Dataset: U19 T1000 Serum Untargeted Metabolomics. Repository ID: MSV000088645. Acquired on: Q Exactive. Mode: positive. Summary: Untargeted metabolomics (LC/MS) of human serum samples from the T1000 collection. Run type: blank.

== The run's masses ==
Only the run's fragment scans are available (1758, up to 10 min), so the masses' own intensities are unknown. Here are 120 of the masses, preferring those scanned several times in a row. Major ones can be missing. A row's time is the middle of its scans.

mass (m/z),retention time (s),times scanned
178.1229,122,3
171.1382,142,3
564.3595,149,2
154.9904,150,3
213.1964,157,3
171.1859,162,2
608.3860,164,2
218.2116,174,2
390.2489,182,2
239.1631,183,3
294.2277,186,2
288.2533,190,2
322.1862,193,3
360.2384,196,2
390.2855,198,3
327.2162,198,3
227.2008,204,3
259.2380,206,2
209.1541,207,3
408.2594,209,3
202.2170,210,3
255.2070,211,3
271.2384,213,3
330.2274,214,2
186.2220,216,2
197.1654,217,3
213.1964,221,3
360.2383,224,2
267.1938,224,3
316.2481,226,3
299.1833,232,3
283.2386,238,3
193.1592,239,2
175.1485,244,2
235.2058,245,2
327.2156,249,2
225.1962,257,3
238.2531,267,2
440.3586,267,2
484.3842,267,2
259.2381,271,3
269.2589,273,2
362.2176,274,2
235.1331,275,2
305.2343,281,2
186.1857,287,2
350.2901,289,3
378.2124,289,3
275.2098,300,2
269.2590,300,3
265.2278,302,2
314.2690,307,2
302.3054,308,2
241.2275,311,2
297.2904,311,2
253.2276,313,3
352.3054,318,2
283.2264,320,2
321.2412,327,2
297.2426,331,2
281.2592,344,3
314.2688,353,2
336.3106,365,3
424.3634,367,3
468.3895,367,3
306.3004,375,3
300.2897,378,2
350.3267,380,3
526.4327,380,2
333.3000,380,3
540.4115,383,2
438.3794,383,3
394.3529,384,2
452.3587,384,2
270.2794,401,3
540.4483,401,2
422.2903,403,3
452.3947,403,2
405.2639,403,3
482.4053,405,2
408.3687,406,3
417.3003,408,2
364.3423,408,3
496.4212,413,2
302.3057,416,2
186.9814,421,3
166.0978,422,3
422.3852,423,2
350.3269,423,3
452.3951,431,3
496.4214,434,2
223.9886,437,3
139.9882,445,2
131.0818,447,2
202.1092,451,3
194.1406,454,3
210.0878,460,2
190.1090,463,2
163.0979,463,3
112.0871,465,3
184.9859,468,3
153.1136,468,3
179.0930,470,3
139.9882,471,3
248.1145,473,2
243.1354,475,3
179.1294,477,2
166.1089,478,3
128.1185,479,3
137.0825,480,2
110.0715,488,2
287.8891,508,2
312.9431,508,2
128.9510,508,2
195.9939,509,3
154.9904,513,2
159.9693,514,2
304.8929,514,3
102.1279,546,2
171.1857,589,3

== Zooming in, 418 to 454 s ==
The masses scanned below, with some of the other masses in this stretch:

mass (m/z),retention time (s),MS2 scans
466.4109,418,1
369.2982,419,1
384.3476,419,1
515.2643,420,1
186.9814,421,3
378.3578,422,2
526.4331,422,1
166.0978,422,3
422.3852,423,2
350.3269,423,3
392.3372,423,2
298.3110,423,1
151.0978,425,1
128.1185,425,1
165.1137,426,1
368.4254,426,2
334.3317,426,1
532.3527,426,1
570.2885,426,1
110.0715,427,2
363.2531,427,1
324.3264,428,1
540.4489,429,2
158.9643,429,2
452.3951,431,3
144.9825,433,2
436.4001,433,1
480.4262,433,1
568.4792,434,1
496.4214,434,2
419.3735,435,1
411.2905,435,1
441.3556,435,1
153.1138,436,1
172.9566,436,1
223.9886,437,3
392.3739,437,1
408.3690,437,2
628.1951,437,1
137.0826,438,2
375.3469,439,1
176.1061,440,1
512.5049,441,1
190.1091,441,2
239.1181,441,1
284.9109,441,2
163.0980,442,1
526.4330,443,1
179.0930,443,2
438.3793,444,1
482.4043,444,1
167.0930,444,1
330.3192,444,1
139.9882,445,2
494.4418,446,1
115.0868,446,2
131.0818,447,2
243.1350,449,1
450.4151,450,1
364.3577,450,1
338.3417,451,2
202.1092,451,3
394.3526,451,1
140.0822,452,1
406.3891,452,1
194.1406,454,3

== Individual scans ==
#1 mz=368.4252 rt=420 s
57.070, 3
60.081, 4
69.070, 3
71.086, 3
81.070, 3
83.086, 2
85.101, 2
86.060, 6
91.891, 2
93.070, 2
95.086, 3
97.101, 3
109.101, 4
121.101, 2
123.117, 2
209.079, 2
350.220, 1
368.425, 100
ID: Best ion formula, uncertain: C25H54N+. A better scan would help confirm this.

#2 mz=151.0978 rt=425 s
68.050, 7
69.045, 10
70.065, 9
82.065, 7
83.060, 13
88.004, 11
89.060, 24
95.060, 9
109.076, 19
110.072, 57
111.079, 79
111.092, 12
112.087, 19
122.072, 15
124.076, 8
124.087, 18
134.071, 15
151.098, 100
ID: The ion is C7H11N4+. Confidence 0.99.
Fragment ions:
  m/z 68.050 C4H6N+
  m/z 69.045 C3H5N2+
  m/z 70.065 C4H8N+
  m/z 82.065 C5H8N+
  m/z 83.060 C4H7N2+
  m/z 95.060 C5H7N2+
  m/z 109.076 C6H9N2+
  m/z 110.072 C5H8N3+
  m/z 111.092 C6H11N2+
  m/z 112.087 C5H10N3+
  m/z 122.072 C6H8N3+
  m/z 124.087 C6H10N3+
  m/z 134.071 C7H8N3+
  m/z 151.098 C7H11N4+ precursor

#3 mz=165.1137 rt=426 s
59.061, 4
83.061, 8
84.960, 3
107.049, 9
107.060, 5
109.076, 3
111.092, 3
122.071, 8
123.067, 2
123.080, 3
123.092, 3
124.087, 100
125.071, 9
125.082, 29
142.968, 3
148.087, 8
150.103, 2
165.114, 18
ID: The ion is C8H13N4+. Confidence 1.00.
Fragment ions:
  m/z 83.061 C4H7N2+
  m/z 107.060 C6H7N2+
  m/z 122.071 C6H8N3+
  m/z 124.087 C6H10N3+
  m/z 125.082 C5H9N4+
  m/z 148.087 C8H10N3+
  m/z 165.114 C8H13N4+ precursor

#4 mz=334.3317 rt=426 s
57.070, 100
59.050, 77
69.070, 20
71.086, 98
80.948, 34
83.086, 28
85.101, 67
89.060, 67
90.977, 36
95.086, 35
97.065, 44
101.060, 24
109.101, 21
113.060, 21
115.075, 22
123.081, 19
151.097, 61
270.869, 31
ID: Best ion formula, uncertain: C19H44NO3+. Another ion of the same compound would help confirm this. Confidence 0.57.
Fragment ions:
  m/z 57.070 C4H9+
  m/z 59.050 C3H7O+
  m/z 69.070 C5H9+
  m/z 71.086 C5H11+
  m/z 83.086 C6H11+
  m/z 85.101 C6H13+
  m/z 95.086 C7H11+
  m/z 97.065 C6H9O+
  m/z 101.060 C5H9O2+
  m/z 109.101 C8H13+
  m/z 115.075 C6H11O2+

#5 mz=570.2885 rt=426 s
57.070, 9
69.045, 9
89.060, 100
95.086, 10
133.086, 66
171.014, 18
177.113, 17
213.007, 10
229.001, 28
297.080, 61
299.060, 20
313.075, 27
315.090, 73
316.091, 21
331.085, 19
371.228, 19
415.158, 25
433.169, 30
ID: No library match. No formula scored well. Fragments with one fitting formula: 95.086 C7H11+, 89.060 C4H9O2+, 69.045 C3H5N2+, 57.070 C4H9+. Possible markers: 89.060 (polyethylene glycol unit).

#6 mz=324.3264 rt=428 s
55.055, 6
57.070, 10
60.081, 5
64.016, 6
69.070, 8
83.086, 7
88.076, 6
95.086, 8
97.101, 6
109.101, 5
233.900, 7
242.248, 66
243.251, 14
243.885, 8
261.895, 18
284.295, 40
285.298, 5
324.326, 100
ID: The ion is C21H42NO+. Confidence 0.94.
Fragment ions:
  m/z 55.055 C4H7+
  m/z 57.070 C4H9+
  m/z 60.081 C3H10N+
  m/z 69.070 C5H9+
  m/z 83.086 C6H11+
  m/z 88.076 C4H10NO+
  m/z 95.086 C7H11+
  m/z 97.101 C7H13+
  m/z 109.101 C8H13+
  m/z 242.248 C15H32NO+
  m/z 284.295 C18H38NO+
  m/z 324.326 C21H42NO+ precursor

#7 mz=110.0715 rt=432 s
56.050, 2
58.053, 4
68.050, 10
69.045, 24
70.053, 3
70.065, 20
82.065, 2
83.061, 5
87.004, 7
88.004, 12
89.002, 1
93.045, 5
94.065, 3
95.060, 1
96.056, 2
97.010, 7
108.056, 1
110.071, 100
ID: The ion is C5H8N3+. Confidence 1.00.
Fragment ions:
  m/z 56.050 C3H6N+
  m/z 68.050 C4H6N+
  m/z 69.045 C3H5N2+
  m/z 70.065 C4H8N+
  m/z 83.061 C4H7N2+
  m/z 93.045 C5H5N2+
  m/z 96.056 C4H6N3+
  m/z 110.071 C5H8N3+ precursor

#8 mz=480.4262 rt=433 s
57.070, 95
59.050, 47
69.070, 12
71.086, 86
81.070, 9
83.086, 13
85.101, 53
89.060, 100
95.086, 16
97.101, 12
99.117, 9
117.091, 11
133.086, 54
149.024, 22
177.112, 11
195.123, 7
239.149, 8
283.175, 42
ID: C26H58NO6+; most likely C26H54O6 as [M+NH4]+. No structure assigned. Confidence 0.96.
Possible structures for C26H54O6 [M+NH4]+ (probability):
  0.43 2-[2-[2-[2-(2-hexadecoxyethoxy)ethoxy]ethoxy]ethoxy]ethanol, CCCCCCCCCCCCCCCCOCCOCCOCCOCCOCCO
  0.57 something else
Fragment ions:
  m/z 57.070 C4H9+
  m/z 59.050 C3H7O+
  m/z 69.070 C5H9+
  m/z 71.086 C5H11+
  m/z 81.070 C6H9+
  m/z 83.086 C6H11+
  m/z 85.101 C6H13+
  m/z 95.086 C7H11+
  m/z 97.101 C7H13+
  m/z 99.117 C7H15+
  m/z 117.091 C6H13O2+
  m/z 195.123 C8H19O5+
  m/z 239.149 C10H23O6+

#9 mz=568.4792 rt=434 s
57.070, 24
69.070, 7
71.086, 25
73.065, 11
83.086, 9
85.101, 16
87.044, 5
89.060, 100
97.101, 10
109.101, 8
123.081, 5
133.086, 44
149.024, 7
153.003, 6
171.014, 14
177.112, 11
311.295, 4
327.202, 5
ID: [M+NH4]+ of C30H62O8; a weak lead is CCCCCCCCCCCCCCCCOCCOCCOCCOCCOCCOCCOCCO or something close to it. Confidence 0.64. Likely class: Organooxygen compounds.
Fragment ions:
  m/z 57.070 C4H9+
  m/z 69.070 C5H9+
  m/z 71.086 C5H11+
  m/z 73.065 C4H9O+
  m/z 83.086 C6H11+
  m/z 85.101 C6H13+
  m/z 87.044 C4H7O2+
  m/z 97.101 C7H13+
  m/z 109.101 C8H13+
  m/z 123.081 C8H11O+
  m/z 311.295 C20H39O2+
  m/z 327.202 C14H31O8+

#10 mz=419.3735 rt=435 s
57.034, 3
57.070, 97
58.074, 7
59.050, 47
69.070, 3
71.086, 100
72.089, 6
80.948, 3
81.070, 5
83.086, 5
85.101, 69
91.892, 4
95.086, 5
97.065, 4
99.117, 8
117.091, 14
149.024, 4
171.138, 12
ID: [M+H]+ of C24H50O5; a weak lead is CCCCCCCCCCCCOCC(C)OCC(C)OCC(C)OCC(C)O or something close to it. Confidence 0.54. Likely class: Organooxygen compounds.
Fragment ions:
  m/z 57.070 C4H9+
  m/z 59.050 C3H7O+
  m/z 71.086 C5H11+
  m/z 81.070 C6H9+
  m/z 83.086 C6H11+
  m/z 85.101 C6H13+
  m/z 95.086 C7H11+
  m/z 99.117 C7H15+
  m/z 117.091 C6H13O2+
  m/z 171.138 C10H19O2+

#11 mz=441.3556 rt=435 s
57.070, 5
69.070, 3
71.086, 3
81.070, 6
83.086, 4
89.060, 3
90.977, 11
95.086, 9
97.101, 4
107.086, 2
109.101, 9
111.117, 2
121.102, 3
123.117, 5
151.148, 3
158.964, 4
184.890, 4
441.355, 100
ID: Elutes with scan 10, and the two masses fit one molecule, C24H50O5, as [M+H]+ there and [M+Na]+ here. That would make the ion C24H50NaO5+.
Fragment ions:
  m/z 57.070 C4H9+
  m/z 69.070 C5H9+
  m/z 71.086 C5H11+
  m/z 81.070 C6H9+
  m/z 83.086 C6H11+
  m/z 95.086 C7H11+
  m/z 97.101 C7H13+
  m/z 107.086 C8H11+
  m/z 109.101 C8H13+
  m/z 111.117 C8H15+
  m/z 151.148 C11H19+
  m/z 441.355 C24H50NaO5+ precursor

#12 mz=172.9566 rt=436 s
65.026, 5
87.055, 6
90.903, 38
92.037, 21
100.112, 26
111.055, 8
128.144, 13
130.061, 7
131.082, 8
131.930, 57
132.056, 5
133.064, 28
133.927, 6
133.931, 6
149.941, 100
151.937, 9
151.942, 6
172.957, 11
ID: Likely iron adduct ion: FeC4H6N2Cl+. Confidence 0.79.

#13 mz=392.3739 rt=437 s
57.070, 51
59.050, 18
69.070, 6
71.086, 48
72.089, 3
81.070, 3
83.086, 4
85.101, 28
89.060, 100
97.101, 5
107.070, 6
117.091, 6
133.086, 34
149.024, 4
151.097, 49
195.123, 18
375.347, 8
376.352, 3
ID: [M+NH4]+ of C22H46O4; a weak lead is 1-[2-[2-(2-butoxyethoxy)ethoxy]ethoxy]dodecane, CCCCCCCCCCCCOCCOCCOCCOCCCC or something close to it. Confidence 0.62. Likely class: Organooxygen compounds.
Fragment ions:
  m/z 57.070 C4H9+
  m/z 59.050 C3H7O+
  m/z 69.070 C5H9+
  m/z 71.086 C5H11+
  m/z 85.101 C6H13+
  m/z 97.101 C7H13+
  m/z 107.070 C4H11O3+
  m/z 117.091 C6H13O2+
  m/z 151.097 C6H15O4+
  m/z 375.347 C22H47O4+

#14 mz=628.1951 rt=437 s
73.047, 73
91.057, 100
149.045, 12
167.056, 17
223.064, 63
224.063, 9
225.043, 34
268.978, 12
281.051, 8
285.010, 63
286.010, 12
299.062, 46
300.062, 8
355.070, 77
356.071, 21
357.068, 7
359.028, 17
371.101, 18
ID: Reads as siloxane background ion. Confidence 0.95.

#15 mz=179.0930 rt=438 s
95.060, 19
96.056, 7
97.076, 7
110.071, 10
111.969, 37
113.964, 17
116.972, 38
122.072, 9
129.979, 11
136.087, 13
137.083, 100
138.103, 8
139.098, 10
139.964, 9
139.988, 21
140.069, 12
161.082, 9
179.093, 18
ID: C8H11N4O+; most likely C8H10N4O as [M+H]+. No structure assigned. A better scan would help confirm this. Confidence 0.78.
Possible structures for C8H10N4O [M+H]+ (probability):
  0.11 CC(=O)Nc1c(C#N)c(C)nn1C (in silico)
  0.03 N-[(Z)-1-pyrazin-2-ylethylideneamino]acetamide, CC(=O)NN=C(C)c1cnccn1
  0.86 something else
Fragment ions:
  m/z 95.060 C5H7N2+
  m/z 96.056 C4H6N3+
  m/z 97.076 C5H9N2+
  m/z 110.071 C5H8N3+
  m/z 122.072 C6H8N3+
  m/z 136.087 C7H10N3+
  m/z 137.083 C6H9N4+
  m/z 140.069 C5H8N4O+•
  m/z 161.082 C8H9N4+
  m/z 179.093 C8H11N4O+ precursor

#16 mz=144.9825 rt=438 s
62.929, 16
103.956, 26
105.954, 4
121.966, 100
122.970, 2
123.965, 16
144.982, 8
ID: Reads as inorganic or metal-containing ion. Confidence 0.80.

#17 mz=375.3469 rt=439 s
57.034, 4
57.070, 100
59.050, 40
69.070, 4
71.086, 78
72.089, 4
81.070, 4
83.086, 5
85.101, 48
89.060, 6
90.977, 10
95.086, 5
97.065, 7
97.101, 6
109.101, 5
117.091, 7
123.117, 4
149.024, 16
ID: Comes out with scan 13, and the two masses fit one molecule, C22H46O4, as [M+NH4]+ there and [M+H]+ here. So this ion is probably C22H47O4+.
Possible structures for C22H46O4 [M+H]+ (probability):
  0.09 2-[2-[2-(11-methyldodecoxy)propoxy]propoxy]propan-1-ol, CC(C)CCCCCCCCCCOC(C)COC(C)COC(C)CO
  0.07 CCCCCCCCCCCCCOCC(C)OCC(C)OCC(C)O (in silico)
  0.84 something else
Fragment ions:
  m/z 57.070 C4H9+
  m/z 59.050 C3H7O+
  m/z 69.070 C5H9+
  m/z 71.086 C5H11+
  m/z 83.086 C6H11+
  m/z 85.101 C6H13+
  m/z 95.086 C7H11+
  m/z 97.065 C6H9O+
  m/z 97.101 C7H13+
  m/z 109.101 C8H13+
  m/z 117.091 C6H13O2+

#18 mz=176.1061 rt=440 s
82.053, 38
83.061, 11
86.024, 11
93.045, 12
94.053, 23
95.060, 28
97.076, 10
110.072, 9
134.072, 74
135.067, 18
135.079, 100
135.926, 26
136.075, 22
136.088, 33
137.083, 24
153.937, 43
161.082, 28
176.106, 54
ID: Best ion formula, uncertain: C11H14NO+. The call may need more than this one scan.

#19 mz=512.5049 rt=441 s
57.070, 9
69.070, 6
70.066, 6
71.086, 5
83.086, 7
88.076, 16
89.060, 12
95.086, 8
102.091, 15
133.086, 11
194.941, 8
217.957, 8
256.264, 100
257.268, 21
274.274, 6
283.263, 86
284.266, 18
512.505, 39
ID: Best ion formula, uncertain: C32H66NO3+. A better scan would help confirm this. Confidence 0.89.
Fragment ions:
  m/z 57.070 C4H9+
  m/z 69.070 C5H9+
  m/z 70.066 C4H8N+
  m/z 71.086 C5H11+
  m/z 83.086 C6H11+
  m/z 88.076 C4H10NO+
  m/z 95.086 C7H11+
  m/z 102.091 C5H12NO+
  m/z 256.264 C16H34NO+
  m/z 274.274 C16H36NO2+
  m/z 283.263 C18H35O2+
  m/z 512.505 C32H66NO3+ precursor

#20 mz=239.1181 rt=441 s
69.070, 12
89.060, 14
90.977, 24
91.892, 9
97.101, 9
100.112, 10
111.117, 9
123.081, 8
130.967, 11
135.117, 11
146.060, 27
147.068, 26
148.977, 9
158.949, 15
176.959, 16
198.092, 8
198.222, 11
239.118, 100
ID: Best ion formula, uncertain: C15H15N2O+. A better scan would help confirm this.

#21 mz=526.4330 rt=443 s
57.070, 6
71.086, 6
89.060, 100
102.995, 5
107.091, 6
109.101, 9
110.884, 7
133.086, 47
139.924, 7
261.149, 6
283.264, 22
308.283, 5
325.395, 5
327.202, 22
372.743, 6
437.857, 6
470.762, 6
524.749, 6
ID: C27H60NO8+; most likely C27H56O8 as [M+NH4]+. No structure assigned. Confidence 0.93.
Fragment ions:
  m/z 57.070 C4H9+
  m/z 71.086 C5H11+
  m/z 109.101 C8H13+
  m/z 283.264 C18H35O2+
  m/z 327.202 C14H31O8+

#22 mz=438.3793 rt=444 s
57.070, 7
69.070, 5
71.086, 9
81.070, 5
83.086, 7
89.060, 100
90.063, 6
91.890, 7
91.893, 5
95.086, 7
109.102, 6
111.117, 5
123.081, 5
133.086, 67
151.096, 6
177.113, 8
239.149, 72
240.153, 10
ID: C23H52NO6+; most likely C23H48O6 as [M+NH4]+. No structure assigned. Confidence 0.87. Likely class: Organooxygen compounds.
Possible structures for C23H48O6 [M+NH4]+ (probability):
  0.13 2-[2-[2-[2-(2-tridecoxyethoxy)ethoxy]ethoxy]ethoxy]ethanol, CCCCCCCCCCCCCOCCOCCOCCOCCOCCO
  0.08 CCCCCCCCCCCC(C)OCCOCCOCCOCCOCCO (in silico)
  0.03 CCCCCCCC(CCCCC)OCCOCCOCCOCCOCCO
  0.76 something else
Fragment ions:
  m/z 57.070 C4H9+
  m/z 69.070 C5H9+
  m/z 71.086 C5H11+
  m/z 81.070 C6H9+
  m/z 83.086 C6H11+
  m/z 95.086 C7H11+
  m/z 109.102 C8H13+
  m/z 111.117 C8H15+
  m/z 123.081 C8H11O+
  m/z 151.096 C6H15O4+
  m/z 239.149 C10H23O6+

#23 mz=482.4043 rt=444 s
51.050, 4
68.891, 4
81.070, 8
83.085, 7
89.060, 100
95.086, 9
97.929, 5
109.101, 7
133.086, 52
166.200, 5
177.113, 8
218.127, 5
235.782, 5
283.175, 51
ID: C25H56NO7+; most likely C25H52O7 as [M+NH4]+. No structure assigned. Confidence 0.81.
Possible structures for C25H52O7 [M+NH4]+ (probability):
  0.13 CCCCCCCCCCCCCOCCOCCOCCOCCOCCOCCO
  0.07 CCCCCCCCCCCC(C)OCCOCCOCCOCCOCCOCCO (in silico)
  0.80 something else
Fragment ions:
  m/z 81.070 C6H9+
  m/z 83.085 C6H11+
  m/z 95.086 C7H11+
  m/z 109.101 C8H13+
  m/z 283.175 C12H27O7+

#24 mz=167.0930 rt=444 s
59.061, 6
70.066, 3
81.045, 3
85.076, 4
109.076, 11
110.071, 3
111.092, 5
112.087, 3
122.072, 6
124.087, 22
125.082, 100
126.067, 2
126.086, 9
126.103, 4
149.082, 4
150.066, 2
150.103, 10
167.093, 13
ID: The ion is C7H11N4O+. Confidence 0.98. Likely class: Organonitrogen compounds.
Fragment ions:
  m/z 59.061 C2H7N2+
  m/z 109.076 C6H9N2+
  m/z 111.092 C6H11N2+
  m/z 122.072 C6H8N3+
  m/z 124.087 C6H10N3+
  m/z 125.082 C5H9N4+
  m/z 149.082 C7H9N4+
  m/z 167.093 C7H11N4O+ precursor

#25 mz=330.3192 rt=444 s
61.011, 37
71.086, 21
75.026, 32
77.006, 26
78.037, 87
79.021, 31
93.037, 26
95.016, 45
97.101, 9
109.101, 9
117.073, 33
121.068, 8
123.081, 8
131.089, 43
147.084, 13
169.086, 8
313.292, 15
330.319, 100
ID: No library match. No formula scored well. Mass differences fit NH3 to 313.292. Fragments with one fitting formula: 109.101 C8H13+, 97.101 C7H13+, 71.086 C5H11+.

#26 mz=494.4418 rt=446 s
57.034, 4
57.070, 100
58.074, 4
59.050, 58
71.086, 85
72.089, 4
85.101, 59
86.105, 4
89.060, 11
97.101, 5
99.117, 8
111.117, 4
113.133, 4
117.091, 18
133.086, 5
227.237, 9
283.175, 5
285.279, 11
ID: C27H60NO6+; most likely C27H56O6 as [M+NH4]+. No structure assigned. Confidence 0.99. Likely class: Organooxygen compounds.
Possible structures for C27H56O6 [M+NH4]+ (probability):
  0.19 CCCCCCCCCCCCOCC(C)OCC(C)OCC(C)OCC(C)OCC(C)O (in silico)
  0.12 CCCCCCCCCCCCOC(C)COC(C)COC(C)COC(C)COC(C)CO
  0.69 something else
Fragment ions:
  m/z 57.034 C3H5O+
  m/z 57.070 C4H9+
  m/z 59.050 C3H7O+
  m/z 71.086 C5H11+
  m/z 85.101 C6H13+
  m/z 97.101 C7H13+
  m/z 99.117 C7H15+
  m/z 111.117 C8H15+
  m/z 113.133 C8H17+
  m/z 117.091 C6H13O2+
  m/z 227.237 C15H31O+

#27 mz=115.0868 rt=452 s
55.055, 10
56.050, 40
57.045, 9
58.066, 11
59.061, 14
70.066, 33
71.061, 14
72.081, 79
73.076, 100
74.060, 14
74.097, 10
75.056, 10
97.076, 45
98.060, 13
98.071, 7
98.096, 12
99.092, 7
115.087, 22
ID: C5H11N2O+; most likely C5H10N2O as [M+H]+. No structure assigned. Confidence 0.89.
Fragment ions:
  m/z 55.055 C4H7+
  m/z 56.050 C3H6N+
  m/z 57.045 C2H5N2+
  m/z 58.066 C3H8N+
  m/z 59.061 C2H7N2+
  m/z 70.066 C4H8N+
  m/z 71.061 C3H7N2+
  m/z 72.081 C4H10N+
  m/z 73.076 C3H9N2+
  m/z 74.060 C3H8NO+
  m/z 75.056 C2H7N2O+
  m/z 97.076 C5H9N2+
  m/z 98.060 C5H8NO+
  m/z 115.087 C5H11N2O+ precursor

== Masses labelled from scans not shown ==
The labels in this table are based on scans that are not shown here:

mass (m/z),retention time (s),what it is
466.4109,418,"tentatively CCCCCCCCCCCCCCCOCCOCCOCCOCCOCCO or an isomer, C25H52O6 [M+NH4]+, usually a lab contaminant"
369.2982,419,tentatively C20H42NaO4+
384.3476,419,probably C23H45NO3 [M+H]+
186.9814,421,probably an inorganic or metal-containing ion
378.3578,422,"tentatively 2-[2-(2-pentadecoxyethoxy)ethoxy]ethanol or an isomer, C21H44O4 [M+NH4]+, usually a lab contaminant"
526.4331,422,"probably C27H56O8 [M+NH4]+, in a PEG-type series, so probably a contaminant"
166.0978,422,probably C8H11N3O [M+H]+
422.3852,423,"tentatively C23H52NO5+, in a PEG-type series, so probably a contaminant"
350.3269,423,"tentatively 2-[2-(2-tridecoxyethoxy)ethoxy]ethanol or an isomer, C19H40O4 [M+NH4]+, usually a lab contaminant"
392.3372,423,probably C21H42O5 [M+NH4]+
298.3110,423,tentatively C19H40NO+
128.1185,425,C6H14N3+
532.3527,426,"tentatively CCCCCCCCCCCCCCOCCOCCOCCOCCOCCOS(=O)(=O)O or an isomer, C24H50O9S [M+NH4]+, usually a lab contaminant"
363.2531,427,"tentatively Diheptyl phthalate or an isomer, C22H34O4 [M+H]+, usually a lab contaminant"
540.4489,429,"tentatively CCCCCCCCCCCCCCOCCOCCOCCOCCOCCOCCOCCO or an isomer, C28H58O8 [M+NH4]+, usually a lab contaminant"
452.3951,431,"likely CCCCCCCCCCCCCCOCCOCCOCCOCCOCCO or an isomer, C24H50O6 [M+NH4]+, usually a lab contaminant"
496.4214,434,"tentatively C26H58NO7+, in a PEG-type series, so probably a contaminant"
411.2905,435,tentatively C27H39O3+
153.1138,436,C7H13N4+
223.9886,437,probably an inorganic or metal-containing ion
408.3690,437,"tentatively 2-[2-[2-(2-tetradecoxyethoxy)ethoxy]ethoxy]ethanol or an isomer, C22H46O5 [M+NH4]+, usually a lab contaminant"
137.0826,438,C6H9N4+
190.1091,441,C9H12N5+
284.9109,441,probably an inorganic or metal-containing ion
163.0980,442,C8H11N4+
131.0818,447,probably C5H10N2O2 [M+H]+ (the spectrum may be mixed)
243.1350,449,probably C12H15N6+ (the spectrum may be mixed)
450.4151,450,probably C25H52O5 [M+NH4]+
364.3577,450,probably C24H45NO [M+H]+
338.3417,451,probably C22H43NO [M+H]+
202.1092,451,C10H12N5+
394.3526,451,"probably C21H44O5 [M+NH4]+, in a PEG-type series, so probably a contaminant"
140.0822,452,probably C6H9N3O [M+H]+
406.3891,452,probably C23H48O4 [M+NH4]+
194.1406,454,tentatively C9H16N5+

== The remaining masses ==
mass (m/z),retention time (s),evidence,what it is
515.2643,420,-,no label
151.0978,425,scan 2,C7H11N4+
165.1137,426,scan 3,C8H13N4+
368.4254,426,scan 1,tentatively C25H54N+
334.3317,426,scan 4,"tentatively C19H44NO3+, in a PEG-type series, so probably a contaminant"
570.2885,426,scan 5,no label
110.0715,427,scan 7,C5H8N3+
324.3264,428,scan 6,C21H42NO+
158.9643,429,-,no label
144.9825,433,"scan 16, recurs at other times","probably an inorganic or metal-containing ion (perhaps background, or a peak's tail)"
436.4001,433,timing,"probably [M+NH4]+ of the molecule that gives 419.3735 (tentatively CCCCCCCCCCCCOCC(C)OCC(C)OCC(C)OCC(C)O or an isomer), usually a lab contaminant"
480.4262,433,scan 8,"probably C26H54O6 [M+NH4]+, in a PEG-type series, so probably a contaminant"
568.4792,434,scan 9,"tentatively CCCCCCCCCCCCCCCCOCCOCCOCCOCCOCCOCCOCCO or an isomer, C30H62O8 [M+NH4]+, usually a lab contaminant"
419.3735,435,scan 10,"tentatively CCCCCCCCCCCCOCC(C)OCC(C)OCC(C)OCC(C)O or an isomer, C24H50O5 [M+H]+, usually a lab contaminant"
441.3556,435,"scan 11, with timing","probably [M+Na]+ of the molecule that gives 419.3735 (tentatively CCCCCCCCCCCCOCC(C)OCC(C)OCC(C)OCC(C)O or an isomer), usually a lab contaminant"
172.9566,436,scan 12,probably an iron adduct ion
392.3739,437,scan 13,"tentatively 1-[2-[2-(2-butoxyethoxy)ethoxy]ethoxy]dodecane or an isomer, C22H46O4 [M+NH4]+, usually a lab contaminant"
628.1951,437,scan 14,probably a siloxane background ion
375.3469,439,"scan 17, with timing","probably [M+H]+ of the molecule that gives 392.3739 (C22H46O4), usually a lab contaminant"
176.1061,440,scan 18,tentatively C11H14NO+
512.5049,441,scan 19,tentatively C32H66NO3+
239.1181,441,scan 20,tentatively C15H15N2O+
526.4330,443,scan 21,"probably C27H56O8 [M+NH4]+, in a PEG-type series, so probably a contaminant"
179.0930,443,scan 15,probably C8H10N4O [M+H]+
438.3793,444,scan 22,"probably C23H48O6 [M+NH4]+, in a PEG-type series, so probably a contaminant"
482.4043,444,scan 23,"probably C25H52O7 [M+NH4]+, in a PEG-type series, so probably a contaminant"
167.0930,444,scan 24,C7H11N4O+
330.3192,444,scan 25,no label
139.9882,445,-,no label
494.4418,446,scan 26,probably C27H56O6 [M+NH4]+
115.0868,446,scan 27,probably C5H10N2O [M+H]+

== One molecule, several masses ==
- At 435 s, 3 masses probably come from one molecule, tentatively CCCCCCCCCCCCOCC(C)OCC(C)OCC(C)OCC(C)O or an isomer (C24H50O5), usually a lab contaminant: 419.3735 [M+H]+, 441.3556 [M+Na]+ and 436.4001 [M+NH4]+.
- At 437 s, 2 masses probably come from one molecule, tentatively 1-[2-[2-(2-butoxyethoxy)ethoxy]ethoxy]dodecane or an isomer (C22H46O4), usually a lab contaminant: 392.3739 [M+NH4]+ and 375.3469 [M+H]+.